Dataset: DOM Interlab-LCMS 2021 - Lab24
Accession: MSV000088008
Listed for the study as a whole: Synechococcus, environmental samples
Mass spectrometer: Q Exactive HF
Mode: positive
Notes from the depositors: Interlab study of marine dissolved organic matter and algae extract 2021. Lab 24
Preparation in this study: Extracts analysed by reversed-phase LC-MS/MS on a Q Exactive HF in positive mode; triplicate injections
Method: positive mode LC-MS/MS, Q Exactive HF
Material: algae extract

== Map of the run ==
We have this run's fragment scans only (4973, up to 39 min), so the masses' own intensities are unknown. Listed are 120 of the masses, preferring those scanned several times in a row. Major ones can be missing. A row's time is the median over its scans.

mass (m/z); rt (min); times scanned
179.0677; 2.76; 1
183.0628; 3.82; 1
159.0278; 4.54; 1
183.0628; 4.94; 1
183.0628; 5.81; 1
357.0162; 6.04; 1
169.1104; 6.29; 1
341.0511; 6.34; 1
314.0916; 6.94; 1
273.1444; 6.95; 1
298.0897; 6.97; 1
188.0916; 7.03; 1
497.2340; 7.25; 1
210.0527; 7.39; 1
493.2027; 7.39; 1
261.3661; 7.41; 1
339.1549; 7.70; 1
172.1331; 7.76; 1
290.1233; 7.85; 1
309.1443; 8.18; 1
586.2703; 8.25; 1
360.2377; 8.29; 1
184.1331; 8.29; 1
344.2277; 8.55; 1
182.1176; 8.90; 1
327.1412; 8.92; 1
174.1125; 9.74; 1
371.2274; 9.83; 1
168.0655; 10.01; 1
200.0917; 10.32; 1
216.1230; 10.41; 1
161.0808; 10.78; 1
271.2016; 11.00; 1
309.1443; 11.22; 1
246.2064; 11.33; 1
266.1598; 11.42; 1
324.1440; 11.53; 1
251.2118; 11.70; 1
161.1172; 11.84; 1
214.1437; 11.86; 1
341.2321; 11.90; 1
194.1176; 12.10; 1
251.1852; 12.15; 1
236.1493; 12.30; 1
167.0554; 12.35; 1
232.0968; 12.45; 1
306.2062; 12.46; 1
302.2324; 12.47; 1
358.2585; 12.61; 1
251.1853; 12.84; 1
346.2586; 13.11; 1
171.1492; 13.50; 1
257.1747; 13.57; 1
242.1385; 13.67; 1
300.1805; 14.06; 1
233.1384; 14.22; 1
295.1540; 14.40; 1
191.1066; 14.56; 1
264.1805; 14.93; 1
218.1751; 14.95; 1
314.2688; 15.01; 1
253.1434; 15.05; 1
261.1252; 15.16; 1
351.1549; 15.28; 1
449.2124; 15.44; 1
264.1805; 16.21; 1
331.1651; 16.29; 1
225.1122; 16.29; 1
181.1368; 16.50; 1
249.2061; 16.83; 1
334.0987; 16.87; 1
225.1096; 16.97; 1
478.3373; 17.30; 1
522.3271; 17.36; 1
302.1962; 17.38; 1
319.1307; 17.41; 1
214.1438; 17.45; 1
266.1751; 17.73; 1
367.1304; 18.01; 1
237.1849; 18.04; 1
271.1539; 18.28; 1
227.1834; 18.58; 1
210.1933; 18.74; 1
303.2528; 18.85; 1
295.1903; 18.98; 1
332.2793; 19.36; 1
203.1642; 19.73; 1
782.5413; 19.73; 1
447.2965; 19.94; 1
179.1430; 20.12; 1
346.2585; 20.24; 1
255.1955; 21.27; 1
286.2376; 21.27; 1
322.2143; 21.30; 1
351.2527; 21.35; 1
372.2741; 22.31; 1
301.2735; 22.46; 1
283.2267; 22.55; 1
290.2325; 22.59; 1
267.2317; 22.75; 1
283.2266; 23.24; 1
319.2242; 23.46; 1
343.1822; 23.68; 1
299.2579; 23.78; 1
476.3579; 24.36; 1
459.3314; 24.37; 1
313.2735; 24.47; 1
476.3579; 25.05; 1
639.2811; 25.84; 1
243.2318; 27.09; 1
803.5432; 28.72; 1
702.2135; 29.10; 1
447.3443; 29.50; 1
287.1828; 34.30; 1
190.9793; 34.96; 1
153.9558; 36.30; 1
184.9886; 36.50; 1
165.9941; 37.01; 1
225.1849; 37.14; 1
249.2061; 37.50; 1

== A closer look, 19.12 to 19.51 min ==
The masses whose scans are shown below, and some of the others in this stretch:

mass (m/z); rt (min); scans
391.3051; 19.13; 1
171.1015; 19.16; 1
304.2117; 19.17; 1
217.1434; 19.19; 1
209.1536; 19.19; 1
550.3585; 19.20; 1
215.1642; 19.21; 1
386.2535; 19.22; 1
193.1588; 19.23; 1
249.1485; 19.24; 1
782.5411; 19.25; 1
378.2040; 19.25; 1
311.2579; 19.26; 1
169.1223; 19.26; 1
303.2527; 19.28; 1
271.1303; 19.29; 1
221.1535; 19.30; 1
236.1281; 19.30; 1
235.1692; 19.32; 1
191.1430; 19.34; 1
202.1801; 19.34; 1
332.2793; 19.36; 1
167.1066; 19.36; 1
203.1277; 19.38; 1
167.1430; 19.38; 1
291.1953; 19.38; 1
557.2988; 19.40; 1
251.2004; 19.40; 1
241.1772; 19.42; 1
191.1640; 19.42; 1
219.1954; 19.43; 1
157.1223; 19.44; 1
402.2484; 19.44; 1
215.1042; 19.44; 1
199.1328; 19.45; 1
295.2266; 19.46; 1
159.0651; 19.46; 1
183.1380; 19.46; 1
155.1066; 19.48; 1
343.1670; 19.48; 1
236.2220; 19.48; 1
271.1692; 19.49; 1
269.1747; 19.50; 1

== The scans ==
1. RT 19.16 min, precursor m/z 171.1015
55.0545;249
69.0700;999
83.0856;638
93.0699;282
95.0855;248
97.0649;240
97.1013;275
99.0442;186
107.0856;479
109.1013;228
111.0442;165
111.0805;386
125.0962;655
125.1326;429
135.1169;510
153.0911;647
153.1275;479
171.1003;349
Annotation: Likely formula C9H14O3 ([M+H]+, ion C9H15O3+).
Annotated peaks:
- m/z 55.0545 C4H7+
- m/z 69.0700 C5H9+
- m/z 83.0856 C6H11+ (loss of C3H4O3)
- m/z 93.0699 C7H9+ (loss of C2H6O3)
- m/z 95.0855 C7H11+ (loss of C2H4O3)
- m/z 97.0649 C6H9O+ (loss of C3H6O2)
- m/z 97.1013 C7H13+ (loss of C2H2O3)
- m/z 99.0442 C5H7O2+ (loss of C4H8O)
- m/z 107.0856 C8H11+ (loss of CH2O2 + H2O)
- m/z 109.1013 C8H13+ (loss of CH2O3)
- m/z 111.0442 C6H7O2+ (loss of C3H8O)
- m/z 111.0805 C7H11O+ (loss of C2H4O2)
- m/z 125.0962 C8H13O+ (loss of CH2O2)
- m/z 153.0911 C9H13O2+ (loss of H2O)
- m/z 171.1003 C9H15O3+ precursor
Structure candidates for C9H14O3 [M+H]+, most likely first:
- 4-hydroxybut-2-enyl 2-methylbut-2-enoate, CC=C(C)C(=O)OCC=CCO, p=0.09
- [(Z)-hex-2-enyl] 2-oxopropanoate, CCCC=CCOC(=O)C(C)=O, p=0.04
- something else, p=0.87

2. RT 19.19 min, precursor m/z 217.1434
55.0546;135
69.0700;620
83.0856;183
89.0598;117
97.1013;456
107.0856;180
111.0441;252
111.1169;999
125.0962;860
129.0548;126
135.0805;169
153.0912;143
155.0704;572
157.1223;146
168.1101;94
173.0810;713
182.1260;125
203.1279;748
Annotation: Likely formula C11H20O4 ([M+H]+, ion C11H21O4+).
Annotated peaks:
- m/z 55.0546 C4H7+
- m/z 69.0700 C5H9+
- m/z 83.0856 C6H11+
- m/z 89.0598 C4H9O2+
- m/z 97.1013 C7H13+
- m/z 107.0856 C8H11+
- m/z 111.0441 C6H7O2+
- m/z 111.1169 C8H15+
- m/z 125.0962 C8H13O+ (loss of C3H8O3)
- m/z 129.0548 C6H9O3+ (loss of C5H12O)
- m/z 135.0805 C9H11O+
- m/z 153.0912 C9H13O2+
- m/z 155.0704 C8H11O3+
- m/z 157.1223 C9H17O2+ (loss of C2H4O2)
- m/z 173.0810 C8H13O4+ (loss of C3H8)
- m/z 203.1279 C10H19O4+ (loss of CH2)

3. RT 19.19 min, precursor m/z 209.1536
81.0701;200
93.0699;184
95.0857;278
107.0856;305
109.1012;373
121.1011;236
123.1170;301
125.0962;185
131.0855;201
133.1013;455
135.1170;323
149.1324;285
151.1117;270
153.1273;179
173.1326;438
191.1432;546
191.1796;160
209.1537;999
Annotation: Ion formula C13H21O2+; adduct and structure open.
Annotated peaks:
- m/z 81.0701 C6H9+
- m/z 93.0699 C7H9+
- m/z 95.0857 C7H11+
- m/z 107.0856 C8H11+
- m/z 109.1012 C8H13+
- m/z 123.1170 C9H15+ (loss of C4H6O2)
- m/z 125.0962 C8H13O+ (loss of C5H8O)
- m/z 131.0855 C10H11+
- m/z 133.1013 C10H13+ (loss of C3H8O2)
- m/z 135.1170 C10H15+ (loss of C3H6O2)
- m/z 149.1324 C11H17+ (loss of C2H4O2)
- m/z 151.1117 C10H15O+ (loss of C3H6O)
- m/z 153.1273 C10H17O+ (loss of C3H4O)
- m/z 173.1326 C13H17+ (loss of 2 H2O)
- m/z 191.1432 C13H19O+ (loss of H2O)
- m/z 209.1537 C13H21O2+ precursor

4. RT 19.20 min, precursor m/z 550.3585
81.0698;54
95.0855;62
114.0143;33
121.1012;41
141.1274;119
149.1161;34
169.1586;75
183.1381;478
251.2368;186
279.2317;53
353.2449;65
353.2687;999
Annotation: Ion formula probably C27H52NO10+.
Annotated peaks:
- m/z 81.0698 C6H9+
- m/z 95.0855 C7H11+
- m/z 141.1274 C9H17O+
- m/z 169.1586 C11H21O+
- m/z 183.1381 C11H19O2+
- m/z 251.2368 C17H31O+
- m/z 279.2317 C18H31O2+
- m/z 353.2687 C21H37O4+

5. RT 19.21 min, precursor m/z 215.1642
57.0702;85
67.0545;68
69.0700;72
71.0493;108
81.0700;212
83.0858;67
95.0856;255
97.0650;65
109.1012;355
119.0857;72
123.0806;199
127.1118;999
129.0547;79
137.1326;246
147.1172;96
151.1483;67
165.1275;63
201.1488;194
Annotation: Likely formula C12H22O3 ([M+H]+, ion C12H23O3+).
Annotated peaks:
- m/z 57.0702 C4H9+
- m/z 67.0545 C5H7+
- m/z 69.0700 C5H9+
- m/z 71.0493 C4H7O+
- m/z 81.0700 C6H9+
- m/z 83.0858 C6H11+
- m/z 95.0856 C7H11+
- m/z 97.0650 C6H9O+
- m/z 109.1012 C8H13+
- m/z 119.0857 C9H11+
- m/z 127.1118 C8H15O+ (loss of C4H8O2)
- m/z 129.0547 C6H9O3+ (loss of C6H14)
- m/z 137.1326 C10H17+ (loss of C2H6O3)
- m/z 147.1172 C11H15+
- m/z 151.1483 C11H19+ (loss of CH2O2 + H2O)
- m/z 165.1275 C11H17O+
- m/z 201.1488 C11H21O3+ (loss of CH2)

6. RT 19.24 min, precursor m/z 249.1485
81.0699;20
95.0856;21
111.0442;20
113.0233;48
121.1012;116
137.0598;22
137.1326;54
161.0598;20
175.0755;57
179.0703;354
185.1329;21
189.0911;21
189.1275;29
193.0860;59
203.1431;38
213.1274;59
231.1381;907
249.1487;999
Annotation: Likely formula C15H20O3 ([M+H]+, ion C15H21O3+).
Annotated peaks:
- m/z 113.0233 C5H5O3+
- m/z 137.1326 C10H17+
- m/z 175.0755 C11H11O2+ (loss of C4H10O)
- m/z 179.0703 C10H11O3+ (loss of C5H10)
- m/z 193.0860 C11H13O3+ (loss of C4H8)
- m/z 203.1431 C14H19O+ (loss of CH2O2)
- m/z 213.1274 C15H17O+ (loss of 2 H2O)
- m/z 231.1381 C15H19O2+ (loss of H2O)
- m/z 249.1487 C15H21O3+ precursor

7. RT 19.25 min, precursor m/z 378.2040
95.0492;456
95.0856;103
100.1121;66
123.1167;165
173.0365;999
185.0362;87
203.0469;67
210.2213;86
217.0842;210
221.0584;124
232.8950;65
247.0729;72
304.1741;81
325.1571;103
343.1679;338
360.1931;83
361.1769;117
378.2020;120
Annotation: Neutral losses: NH3 to 361.1769, H2O + NH3 to 343.1679. Candidate ion formulas, none certain: C17H33NO6P+, score 0.61. Under C17H33NO6P+: assigned ions: 361.1769 C17H30O6P+, 360.1931 C17H31NO5P+, 343.1679 C17H28O5P+, 325.1571 C17H26O4P+, 247.0729 C10H16O5P+, 221.0584 C8H14O5P+, 217.0842 C6H18O6P+, 210.2213 C14H28N+, 203.0469 C8H12O4P+, 185.0362 C8H10O3P+, 173.0365 C7H10O3P+, 123.1167 C9H15+, 100.1121 C6H14N+, 95.0856 C7H11+, 95.0492 C6H7O+. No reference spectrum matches.

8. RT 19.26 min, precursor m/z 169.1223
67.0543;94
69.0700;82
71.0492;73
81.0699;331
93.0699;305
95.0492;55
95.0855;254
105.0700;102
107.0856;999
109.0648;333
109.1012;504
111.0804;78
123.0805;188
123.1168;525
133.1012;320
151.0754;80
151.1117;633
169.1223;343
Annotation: Ion formula C10H17O2+; adduct and structure open.
Annotated peaks:
- m/z 67.0543 C5H7+
- m/z 69.0700 C5H9+
- m/z 71.0492 C4H7O+ (loss of C6H10O)
- m/z 81.0699 C6H9+ (loss of C4H8O2)
- m/z 93.0699 C7H9+ (loss of C3H8O2)
- m/z 95.0492 C6H7O+ (loss of C4H10O)
- m/z 95.0855 C7H11+ (loss of C3H6O2)
- m/z 105.0700 C8H9+
- m/z 107.0856 C8H11+ (loss of C2H6O2)
- m/z 109.0648 C7H9O+ (loss of C3H8O)
- m/z 109.1012 C8H13+ (loss of C2H4O2)
- m/z 111.0804 C7H11O+ (loss of C3H6O)
- m/z 123.0805 C8H11O+ (loss of C2H6O)
- m/z 123.1168 C9H15+ (loss of CH2O2)
- m/z 133.1012 C10H13+ (loss of 2 H2O)
- m/z 151.1117 C10H15O+ (loss of H2O)
- m/z 169.1223 C10H17O2+ precursor

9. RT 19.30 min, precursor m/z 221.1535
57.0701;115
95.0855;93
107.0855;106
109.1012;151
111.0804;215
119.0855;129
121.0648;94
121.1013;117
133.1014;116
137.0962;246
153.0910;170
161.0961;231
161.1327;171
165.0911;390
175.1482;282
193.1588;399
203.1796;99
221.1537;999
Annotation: Ion formula C14H21O2+; adduct and structure open.
Annotated peaks:
- m/z 57.0701 C4H9+
- m/z 95.0855 C7H11+
- m/z 107.0855 C8H11+
- m/z 109.1012 C8H13+
- m/z 111.0804 C7H11O+
- m/z 119.0855 C9H11+
- m/z 121.0648 C8H9O+
- m/z 133.1014 C10H13+ (loss of C4H8O2)
- m/z 137.0962 C9H13O+ (loss of C5H8O)
- m/z 153.0910 C9H13O2+ (loss of C5H8)
- m/z 161.0961 C11H13O+ (loss of C3H8O)
- m/z 161.1327 C12H17+ (loss of C2H4O2)
- m/z 165.0911 C10H13O2+ (loss of C4H8)
- m/z 175.1482 C13H19+ (loss of CH2O2)
- m/z 193.1588 C13H21O+ (loss of CO)
- m/z 221.1537 C14H21O2+ precursor

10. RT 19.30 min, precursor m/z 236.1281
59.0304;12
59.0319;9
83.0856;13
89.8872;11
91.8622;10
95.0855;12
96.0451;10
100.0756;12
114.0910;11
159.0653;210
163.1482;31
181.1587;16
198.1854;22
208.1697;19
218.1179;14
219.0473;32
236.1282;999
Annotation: Ion formula probably C13H18NO3+. Another ion of the same compound would help confirm this.

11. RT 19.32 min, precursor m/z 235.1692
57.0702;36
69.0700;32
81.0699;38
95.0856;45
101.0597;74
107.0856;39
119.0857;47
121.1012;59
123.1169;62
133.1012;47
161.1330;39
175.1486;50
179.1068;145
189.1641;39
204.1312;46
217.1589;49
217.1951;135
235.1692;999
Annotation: Likely formula C15H22O2 ([M+H]+, ion C15H23O2+).
Annotated peaks:
- m/z 57.0702 C4H9+
- m/z 69.0700 C5H9+
- m/z 81.0699 C6H9+
- m/z 95.0856 C7H11+
- m/z 101.0597 C5H9O2+
- m/z 107.0856 C8H11+
- m/z 119.0857 C9H11+
- m/z 123.1169 C9H15+
- m/z 133.1012 C10H13+
- m/z 161.1330 C12H17+ (loss of C3H6O2)
- m/z 175.1486 C13H19+ (loss of C2H4O2)
- m/z 179.1068 C11H15O2+ (loss of C4H8)
- m/z 189.1641 C14H21+ (loss of CH2O2)
- m/z 217.1589 C15H21O+ (loss of H2O)
- m/z 235.1692 C15H23O2+ precursor
Structure candidates for C15H22O2 [M+H]+, most likely first:
- 3,5-Ditert-butyl-4-hydroxybenzaldehyde, CC(C)(C)c1cc(C=O)cc(C(C)(C)C)c1O, p=0.16
- 3,5-Di-tert-butylsalicylaldehyde, CC(C)(C)c1cc(C=O)c(O)c(C(C)(C)C)c1, p=0.04
- 3,5-Di-tert-butylbenzoic acid, CC(C)(C)c1cc(C(=O)O)cc(C(C)(C)C)c1, p=0.03
- something else, p=0.77

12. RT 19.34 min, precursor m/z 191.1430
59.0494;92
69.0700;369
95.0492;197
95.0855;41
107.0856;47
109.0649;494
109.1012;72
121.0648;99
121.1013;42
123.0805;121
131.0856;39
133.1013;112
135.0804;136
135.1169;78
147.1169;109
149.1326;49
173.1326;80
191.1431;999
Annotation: Ion formula C13H19O+; adduct and structure open.
Annotated peaks:
- m/z 59.0494 C3H7O+
- m/z 69.0700 C5H9+
- m/z 95.0492 C6H7O+ (loss of C7H12)
- m/z 95.0855 C7H11+ (loss of C6H8O)
- m/z 107.0856 C8H11+ (loss of C5H8O)
- m/z 109.0649 C7H9O+ (loss of C6H10)
- m/z 109.1012 C8H13+ (loss of C5H6O)
- m/z 121.0648 C8H9O+ (loss of C5H10)
- m/z 123.0805 C8H11O+ (loss of C5H8)
- m/z 131.0856 C10H11+ (loss of C3H8O)
- m/z 133.1013 C10H13+ (loss of C3H6O)
- m/z 135.0804 C9H11O+ (loss of C4H8)
- m/z 135.1169 C10H15+ (loss of C3H4O)
- m/z 147.1169 C11H15+ (loss of C2H4O)
- m/z 149.1326 C11H17+ (loss of C2H2O)
- m/z 173.1326 C13H17+ (loss of H2O)
- m/z 191.1431 C13H19O+ precursor

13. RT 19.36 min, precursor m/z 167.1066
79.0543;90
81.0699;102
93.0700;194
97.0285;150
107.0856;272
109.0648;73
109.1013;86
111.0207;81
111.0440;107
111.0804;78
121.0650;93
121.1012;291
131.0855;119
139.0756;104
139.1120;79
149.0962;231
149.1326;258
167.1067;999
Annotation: Likely formula C10H14O2 ([M+H]+, ion C10H15O2+).
Annotated peaks:
- m/z 79.0543 C6H7+ (loss of C4H8O2)
- m/z 81.0699 C6H9+ (loss of C4H6O2)
- m/z 93.0700 C7H9+ (loss of C3H6O2)
- m/z 97.0285 C5H5O2+ (loss of C5H10)
- m/z 107.0856 C8H11+ (loss of C2H4O2)
- m/z 109.0648 C7H9O+ (loss of C3H6O)
- m/z 109.1013 C8H13+ (loss of C2H2O2)
- m/z 111.0440 C6H7O2+ (loss of C4H8)
- m/z 111.0804 C7H11O+ (loss of C3H4O)
- m/z 121.0650 C8H9O+ (loss of C2H6O)
- m/z 131.0855 C10H11+ (loss of 2 H2O)
- m/z 139.0756 C8H11O2+ (loss of C2H4)
- m/z 139.1120 C9H15O+ (loss of CO)
- m/z 149.0962 C10H13O+ (loss of H2O)
- m/z 167.1067 C10H15O2+ precursor

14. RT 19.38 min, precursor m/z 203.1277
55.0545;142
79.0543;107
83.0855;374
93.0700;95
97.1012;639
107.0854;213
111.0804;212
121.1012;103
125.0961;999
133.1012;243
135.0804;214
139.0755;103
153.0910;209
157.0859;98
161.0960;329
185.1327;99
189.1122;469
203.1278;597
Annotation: Ion formula C10H19O4+; adduct and structure open.
Annotated peaks:
- m/z 55.0545 C4H7+
- m/z 79.0543 C6H7+
- m/z 83.0855 C6H11+
- m/z 93.0700 C7H9+
- m/z 97.1012 C7H13+
- m/z 107.0854 C8H11+
- m/z 111.0804 C7H11O+ (loss of C3H8O3)
- m/z 125.0961 C8H13O+ (loss of C2H6O3)
- m/z 135.0804 C9H11O+
- m/z 139.0755 C8H11O2+
- m/z 153.0910 C9H13O2+
- m/z 157.0859 C8H13O3+ (loss of C2H6O)
- m/z 189.1122 C9H17O4+ (loss of CH2)
- m/z 203.1278 C10H19O4+ precursor

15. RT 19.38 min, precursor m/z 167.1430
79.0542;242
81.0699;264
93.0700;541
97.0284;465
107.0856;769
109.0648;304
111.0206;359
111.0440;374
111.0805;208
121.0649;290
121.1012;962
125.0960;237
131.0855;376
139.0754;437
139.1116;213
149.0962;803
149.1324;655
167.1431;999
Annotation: Ion formula C11H19O+; adduct and structure open.
Annotated peaks:
- m/z 79.0542 C6H7+ (loss of C5H12O)
- m/z 81.0699 C6H9+ (loss of C5H10O)
- m/z 93.0700 C7H9+ (loss of C4H10O)
- m/z 107.0856 C8H11+ (loss of C3H8O)
- m/z 109.0648 C7H9O+ (loss of C4H10)
- m/z 111.0805 C7H11O+ (loss of C4H8)
- m/z 125.0960 C8H13O+ (loss of C3H6)
- m/z 139.1116 C9H15O+ (loss of C2H4)
- m/z 149.1324 C11H17+ (loss of H2O)
- m/z 167.1431 C11H19O+ precursor

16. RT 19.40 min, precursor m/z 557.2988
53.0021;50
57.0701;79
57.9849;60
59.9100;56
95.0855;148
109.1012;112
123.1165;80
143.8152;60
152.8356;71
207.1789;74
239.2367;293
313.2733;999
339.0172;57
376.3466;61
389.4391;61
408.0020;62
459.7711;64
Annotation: Ion formula probably C25H49O11S+.
Annotated peaks:
- m/z 53.0021 C3HO+
- m/z 57.0701 C4H9+
- m/z 95.0855 C7H11+
- m/z 109.1012 C8H13+
- m/z 123.1165 C9H15+
- m/z 239.2367 C16H31O+
- m/z 313.2733 C19H37O3+

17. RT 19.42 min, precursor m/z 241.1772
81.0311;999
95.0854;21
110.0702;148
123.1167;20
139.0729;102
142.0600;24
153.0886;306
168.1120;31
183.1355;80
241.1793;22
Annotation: Likely formula C12H26O3 ([M+Na]+, ion C12H26NaO3+). Another ion of the same compound would help confirm this.
Annotated peaks:
- m/z 81.0311 C3H6NaO+
- m/z 139.0729 C6H12NaO2+
- m/z 153.0886 C7H14NaO2+ (loss of C5H12O)
- m/z 183.1355 C9H20NaO2+ (loss of C3H6O)
- m/z 241.1793 C12H26NaO3+ precursor

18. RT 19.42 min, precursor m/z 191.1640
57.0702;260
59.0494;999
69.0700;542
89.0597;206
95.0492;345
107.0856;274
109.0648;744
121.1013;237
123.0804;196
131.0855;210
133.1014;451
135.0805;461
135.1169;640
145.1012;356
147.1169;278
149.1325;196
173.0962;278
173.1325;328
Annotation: Ion formula probably C10H23O3+.

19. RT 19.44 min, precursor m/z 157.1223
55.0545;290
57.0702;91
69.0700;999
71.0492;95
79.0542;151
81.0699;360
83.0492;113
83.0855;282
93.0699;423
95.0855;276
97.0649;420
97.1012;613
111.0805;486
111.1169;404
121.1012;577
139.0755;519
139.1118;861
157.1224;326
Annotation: Likely formula C9H16O2 ([M+H]+, ion C9H17O2+). Class: Lactones.
Annotated peaks:
- m/z 55.0545 C4H7+
- m/z 57.0702 C4H9+
- m/z 69.0700 C5H9+ (loss of C4H8O2)
- m/z 71.0492 C4H7O+ (loss of C5H10O)
- m/z 79.0542 C6H7+
- m/z 81.0699 C6H9+ (loss of C3H8O2)
- m/z 83.0492 C5H7O+ (loss of C4H10O)
- m/z 83.0855 C6H11+ (loss of C3H6O2)
- m/z 93.0699 C7H9+
- m/z 95.0855 C7H11+ (loss of C2H6O2)
- m/z 97.0649 C6H9O+ (loss of C3H8O)
- m/z 97.1012 C7H13+ (loss of C2H4O2)
- m/z 111.0805 C7H11O+ (loss of C2H6O)
- m/z 111.1169 C8H15+ (loss of CH2O2)
- m/z 139.1118 C9H15O+ (loss of H2O)
- m/z 157.1224 C9H17O2+ precursor
Structure candidates for C9H16O2 [M+H]+, most likely first:
- Delta-nonalactone, CCCCC1CCCC(=O)O1, p=0.10
- Allyl hexanoate, C=CCOC(=O)CCCCC, p=0.08
- Hept-trans-2-en-1-yl acetate, CCCCC=CCOC(C)=O, p=0.06
- 8-ethyloxocan-2-one, CCC1CCCCCC(=O)O1, p=0.06
- -Nonanolactone, CCCCCC1CCC(=O)O1, p=0.05
- something else, p=0.65

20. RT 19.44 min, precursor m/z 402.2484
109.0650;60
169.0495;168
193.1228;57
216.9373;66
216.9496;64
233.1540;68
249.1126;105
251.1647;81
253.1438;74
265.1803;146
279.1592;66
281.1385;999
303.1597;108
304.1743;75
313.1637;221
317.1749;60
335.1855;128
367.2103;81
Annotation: Likely formula C20H32O7 ([M+NH4]+, ion C20H36NO7+). Much of the strong signal is not assigned to this ion.

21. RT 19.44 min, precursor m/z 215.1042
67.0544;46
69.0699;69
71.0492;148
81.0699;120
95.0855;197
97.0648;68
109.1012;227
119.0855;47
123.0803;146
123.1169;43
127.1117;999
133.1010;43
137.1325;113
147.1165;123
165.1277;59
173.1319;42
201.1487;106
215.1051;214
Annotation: Small ions: 147.1165 C11H15+, 127.1117 C8H15O+, 123.0803 C8H11O+, 109.1012 C8H13+, 97.0648 C6H9O+, 95.0855 C7H11+, 81.0699 C6H9+, 71.0492 C4H7O+, 69.0699 C5H9+. Candidate ion formulas, none certain: C12H16NaO2+, score 0.09. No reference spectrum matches.

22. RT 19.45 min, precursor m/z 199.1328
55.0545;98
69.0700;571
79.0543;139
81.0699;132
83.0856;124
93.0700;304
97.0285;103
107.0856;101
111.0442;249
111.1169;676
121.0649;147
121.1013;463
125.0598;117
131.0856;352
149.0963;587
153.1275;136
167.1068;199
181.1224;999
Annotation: Ion formula C11H19O3+; adduct and structure open.
Annotated peaks:
- m/z 55.0545 C4H7+
- m/z 69.0700 C5H9+
- m/z 79.0543 C6H7+
- m/z 81.0699 C6H9+
- m/z 83.0856 C6H11+
- m/z 93.0700 C7H9+
- m/z 97.0285 C5H5O2+
- m/z 107.0856 C8H11+ (loss of C3H8O3)
- m/z 111.0442 C6H7O2+ (loss of C5H12O)
- m/z 111.1169 C8H15+ (loss of C3H4O3)
- m/z 121.0649 C8H9O+
- m/z 125.0598 C7H9O2+ (loss of C4H10O)
- m/z 131.0856 C10H11+
- m/z 149.0963 C10H13O+
- m/z 153.1275 C10H17O+ (loss of CH2O2)
- m/z 167.1068 C10H15O2+ (loss of CH4O)
- m/z 181.1224 C11H17O2+ (loss of H2O)

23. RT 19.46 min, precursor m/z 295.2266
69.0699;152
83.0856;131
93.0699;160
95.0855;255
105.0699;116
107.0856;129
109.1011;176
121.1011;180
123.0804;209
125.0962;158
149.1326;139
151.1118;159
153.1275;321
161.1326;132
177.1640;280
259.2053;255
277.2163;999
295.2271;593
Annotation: Ion formula C18H31O3+; adduct and structure open.
Annotated peaks:
- m/z 69.0699 C5H9+
- m/z 83.0856 C6H11+
- m/z 93.0699 C7H9+
- m/z 95.0855 C7H11+
- m/z 105.0699 C8H9+
- m/z 107.0856 C8H11+
- m/z 109.1011 C8H13+
- m/z 123.0804 C8H11O+
- m/z 125.0962 C8H13O+
- m/z 149.1326 C11H17+
- m/z 151.1118 C10H15O+
- m/z 153.1275 C10H17O+
- m/z 161.1326 C12H17+
- m/z 177.1640 C13H21+
- m/z 259.2053 C18H27O+ (loss of 2 H2O)
- m/z 277.2163 C18H29O2+ (loss of H2O)
- m/z 295.2271 C18H31O3+ precursor

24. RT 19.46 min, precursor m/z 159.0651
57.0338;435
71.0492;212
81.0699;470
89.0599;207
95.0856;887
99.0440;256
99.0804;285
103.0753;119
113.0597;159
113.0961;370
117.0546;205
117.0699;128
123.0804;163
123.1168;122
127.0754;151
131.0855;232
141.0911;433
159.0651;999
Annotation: Ion formula C7H11O4+; adduct and structure open. May be an in-source fragment.
Annotated peaks:
- m/z 57.0338 C3H5O+
- m/z 71.0492 C4H7O+ (loss of C3H4O3)
- m/z 81.0699 C6H9+ (loss of CH2O4)
- m/z 89.0599 C4H9O2+ (loss of C3H2O2)
- m/z 99.0440 C5H7O2+ (loss of C2H4O2)
- m/z 103.0753 C5H11O2+ (loss of C2O2)
- m/z 113.0597 C6H9O2+ (loss of CH2O2)
- m/z 117.0546 C5H9O3+ (loss of C2H2O)
- m/z 159.0651 C7H11O4+ precursor

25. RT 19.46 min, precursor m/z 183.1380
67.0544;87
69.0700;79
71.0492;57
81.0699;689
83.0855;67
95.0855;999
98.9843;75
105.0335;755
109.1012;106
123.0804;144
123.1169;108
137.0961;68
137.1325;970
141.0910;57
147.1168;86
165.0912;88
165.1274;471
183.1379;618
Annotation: Likely formula C11H18O2 ([M+H]+, ion C11H19O2+).
Annotated peaks:
- m/z 67.0544 C5H7+
- m/z 69.0700 C5H9+
- m/z 71.0492 C4H7O+
- m/z 81.0699 C6H9+
- m/z 83.0855 C6H11+
- m/z 95.0855 C7H11+ (loss of C4H8O2)
- m/z 109.1012 C8H13+ (loss of C3H6O2)
- m/z 123.0804 C8H11O+ (loss of C3H8O)
- m/z 123.1169 C9H15+ (loss of C2H4O2)
- m/z 137.0961 C9H13O+ (loss of C2H6O)
- m/z 137.1325 C10H17+ (loss of CH2O2)
- m/z 141.0910 C8H13O2+ (loss of C3H6)
- m/z 147.1168 C11H15+ (loss of 2 H2O)
- m/z 165.1274 C11H17O+ (loss of H2O)
- m/z 183.1379 C11H19O2+ precursor

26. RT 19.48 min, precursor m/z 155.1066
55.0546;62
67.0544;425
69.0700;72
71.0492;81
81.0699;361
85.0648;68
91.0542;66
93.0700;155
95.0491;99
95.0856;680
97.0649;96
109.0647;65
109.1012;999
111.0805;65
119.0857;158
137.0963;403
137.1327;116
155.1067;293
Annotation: Ion formula C9H15O2+; adduct and structure open.
Annotated peaks:
- m/z 55.0546 C4H7+
- m/z 67.0544 C5H7+ (loss of C4H8O2)
- m/z 69.0700 C5H9+ (loss of C4H6O2)
- m/z 71.0492 C4H7O+ (loss of C5H8O)
- m/z 81.0699 C6H9+ (loss of C3H6O2)
- m/z 85.0648 C5H9O+ (loss of C4H6O)
- m/z 91.0542 C7H7+
- m/z 93.0700 C7H9+ (loss of C2H6O2)
- m/z 95.0491 C6H7O+ (loss of C3H8O)
- m/z 95.0856 C7H11+ (loss of C2H4O2)
- m/z 97.0649 C6H9O+ (loss of C3H6O)
- m/z 109.0647 C7H9O+ (loss of C2H6O)
- m/z 109.1012 C8H13+ (loss of CH2O2)
- m/z 111.0805 C7H11O+ (loss of C2H4O)
- m/z 119.0857 C9H11+ (loss of 2 H2O)
- m/z 137.0963 C9H13O+ (loss of H2O)
- m/z 155.1067 C9H15O2+ precursor

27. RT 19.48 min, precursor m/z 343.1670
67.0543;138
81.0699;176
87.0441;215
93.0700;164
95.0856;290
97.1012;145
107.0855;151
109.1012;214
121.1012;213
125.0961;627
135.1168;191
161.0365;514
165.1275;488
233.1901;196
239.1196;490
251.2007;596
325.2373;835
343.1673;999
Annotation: Small ions: 165.1275 C11H17O+, 135.1168 C10H15+, 125.0961 C8H13O+, 109.1012 C8H13+, 107.0855 C8H11+, 97.1012 C7H13+, 95.0856 C7H11+, 93.0700 C7H9+, 87.0441 C4H7O2+, 81.0699 C6H9+, 67.0543 C5H7+. No confident formula. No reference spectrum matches.

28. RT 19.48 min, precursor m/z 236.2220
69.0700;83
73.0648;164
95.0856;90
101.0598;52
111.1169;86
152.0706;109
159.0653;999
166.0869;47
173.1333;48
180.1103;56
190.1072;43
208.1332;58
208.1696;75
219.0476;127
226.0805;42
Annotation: Comes out with scan 17, and together they fit one molecule, C12H26O3, as [M+Na]+ there and [M+NH4]+ here. So this ion is probably C12H30NO3+.

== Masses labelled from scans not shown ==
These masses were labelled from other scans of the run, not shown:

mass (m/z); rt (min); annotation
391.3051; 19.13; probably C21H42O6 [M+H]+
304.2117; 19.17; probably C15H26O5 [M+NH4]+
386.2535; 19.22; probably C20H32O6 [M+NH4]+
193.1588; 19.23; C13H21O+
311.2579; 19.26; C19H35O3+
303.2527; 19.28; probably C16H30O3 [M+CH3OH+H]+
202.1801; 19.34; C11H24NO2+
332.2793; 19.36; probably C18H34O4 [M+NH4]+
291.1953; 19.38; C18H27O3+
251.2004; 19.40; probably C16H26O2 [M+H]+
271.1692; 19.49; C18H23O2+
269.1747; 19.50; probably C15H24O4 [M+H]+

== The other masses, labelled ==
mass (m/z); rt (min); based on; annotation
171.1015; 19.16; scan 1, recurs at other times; probably C9H14O3 [M+H]+ (perhaps background, or a peak's tail)
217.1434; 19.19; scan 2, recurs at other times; probably C11H20O4 [M+H]+ (perhaps background, or a peak's tail)
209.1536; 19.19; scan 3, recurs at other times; C13H21O2+ (perhaps background, or a peak's tail)
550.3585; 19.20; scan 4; tentatively C27H52NO10+
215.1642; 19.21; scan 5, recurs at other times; probably C12H22O3 [M+H]+ (perhaps background, or a peak's tail)
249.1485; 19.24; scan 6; probably C15H20O3 [M+H]+
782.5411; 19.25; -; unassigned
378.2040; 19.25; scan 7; unassigned
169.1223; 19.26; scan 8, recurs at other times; C10H17O2+ (perhaps background, or a peak's tail)
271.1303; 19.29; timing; probably [M+Na]+ of the molecule that gives 249.1485 (C15H20O3)
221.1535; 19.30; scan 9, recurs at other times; C14H21O2+ (perhaps background, or a peak's tail)
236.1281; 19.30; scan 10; tentatively C13H18NO3+
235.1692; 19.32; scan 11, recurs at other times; probably C15H22O2 [M+H]+ (perhaps background, or a peak's tail)
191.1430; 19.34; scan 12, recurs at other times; C13H19O+ (perhaps background, or a peak's tail)
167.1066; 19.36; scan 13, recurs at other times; probably C10H14O2 [M+H]+ (perhaps background, or a peak's tail)
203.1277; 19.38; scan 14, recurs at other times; C10H19O4+ (perhaps background, or a peak's tail)
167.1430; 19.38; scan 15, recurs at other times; C11H19O+ (perhaps background, or a peak's tail)
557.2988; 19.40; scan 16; tentatively C25H49O11S+
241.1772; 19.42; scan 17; probably C12H26O3 [M+Na]+
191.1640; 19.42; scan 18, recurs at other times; tentatively C10H23O3+ (perhaps background, or a peak's tail)
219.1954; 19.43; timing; probably [M+H]+ of the molecule that gives 241.1772 (C12H26O3)
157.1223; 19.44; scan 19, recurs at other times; probably C9H16O2 [M+H]+ (perhaps background, or a peak's tail)
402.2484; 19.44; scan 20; probably C20H32O7 [M+NH4]+ (the spectrum may be mixed)
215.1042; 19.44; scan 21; unassigned
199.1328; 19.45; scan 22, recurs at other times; C11H19O3+ (perhaps background, or a peak's tail)
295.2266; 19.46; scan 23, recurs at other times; C18H31O3+ (perhaps background, or a peak's tail)
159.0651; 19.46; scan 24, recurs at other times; C7H11O4+ (perhaps background, or a peak's tail)
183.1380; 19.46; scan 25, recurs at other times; probably C11H18O2 [M+H]+ (perhaps background, or a peak's tail)
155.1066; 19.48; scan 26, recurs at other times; C9H15O2+ (perhaps background, or a peak's tail)
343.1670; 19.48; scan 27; unassigned
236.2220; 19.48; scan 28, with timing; probably [M+NH4]+ of the molecule that gives 241.1772 (C12H26O3)

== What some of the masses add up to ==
- At 19.24 min, 2 masses probably come from one molecule, C15H20O3: 249.1485 [M+H]+ and 271.1303 [M+Na]+.
- At 19.42 min, 3 masses probably come from one molecule, C12H26O3: 241.1772 [M+Na]+, 219.1954 [M+H]+ and 236.2220 [M+NH4]+.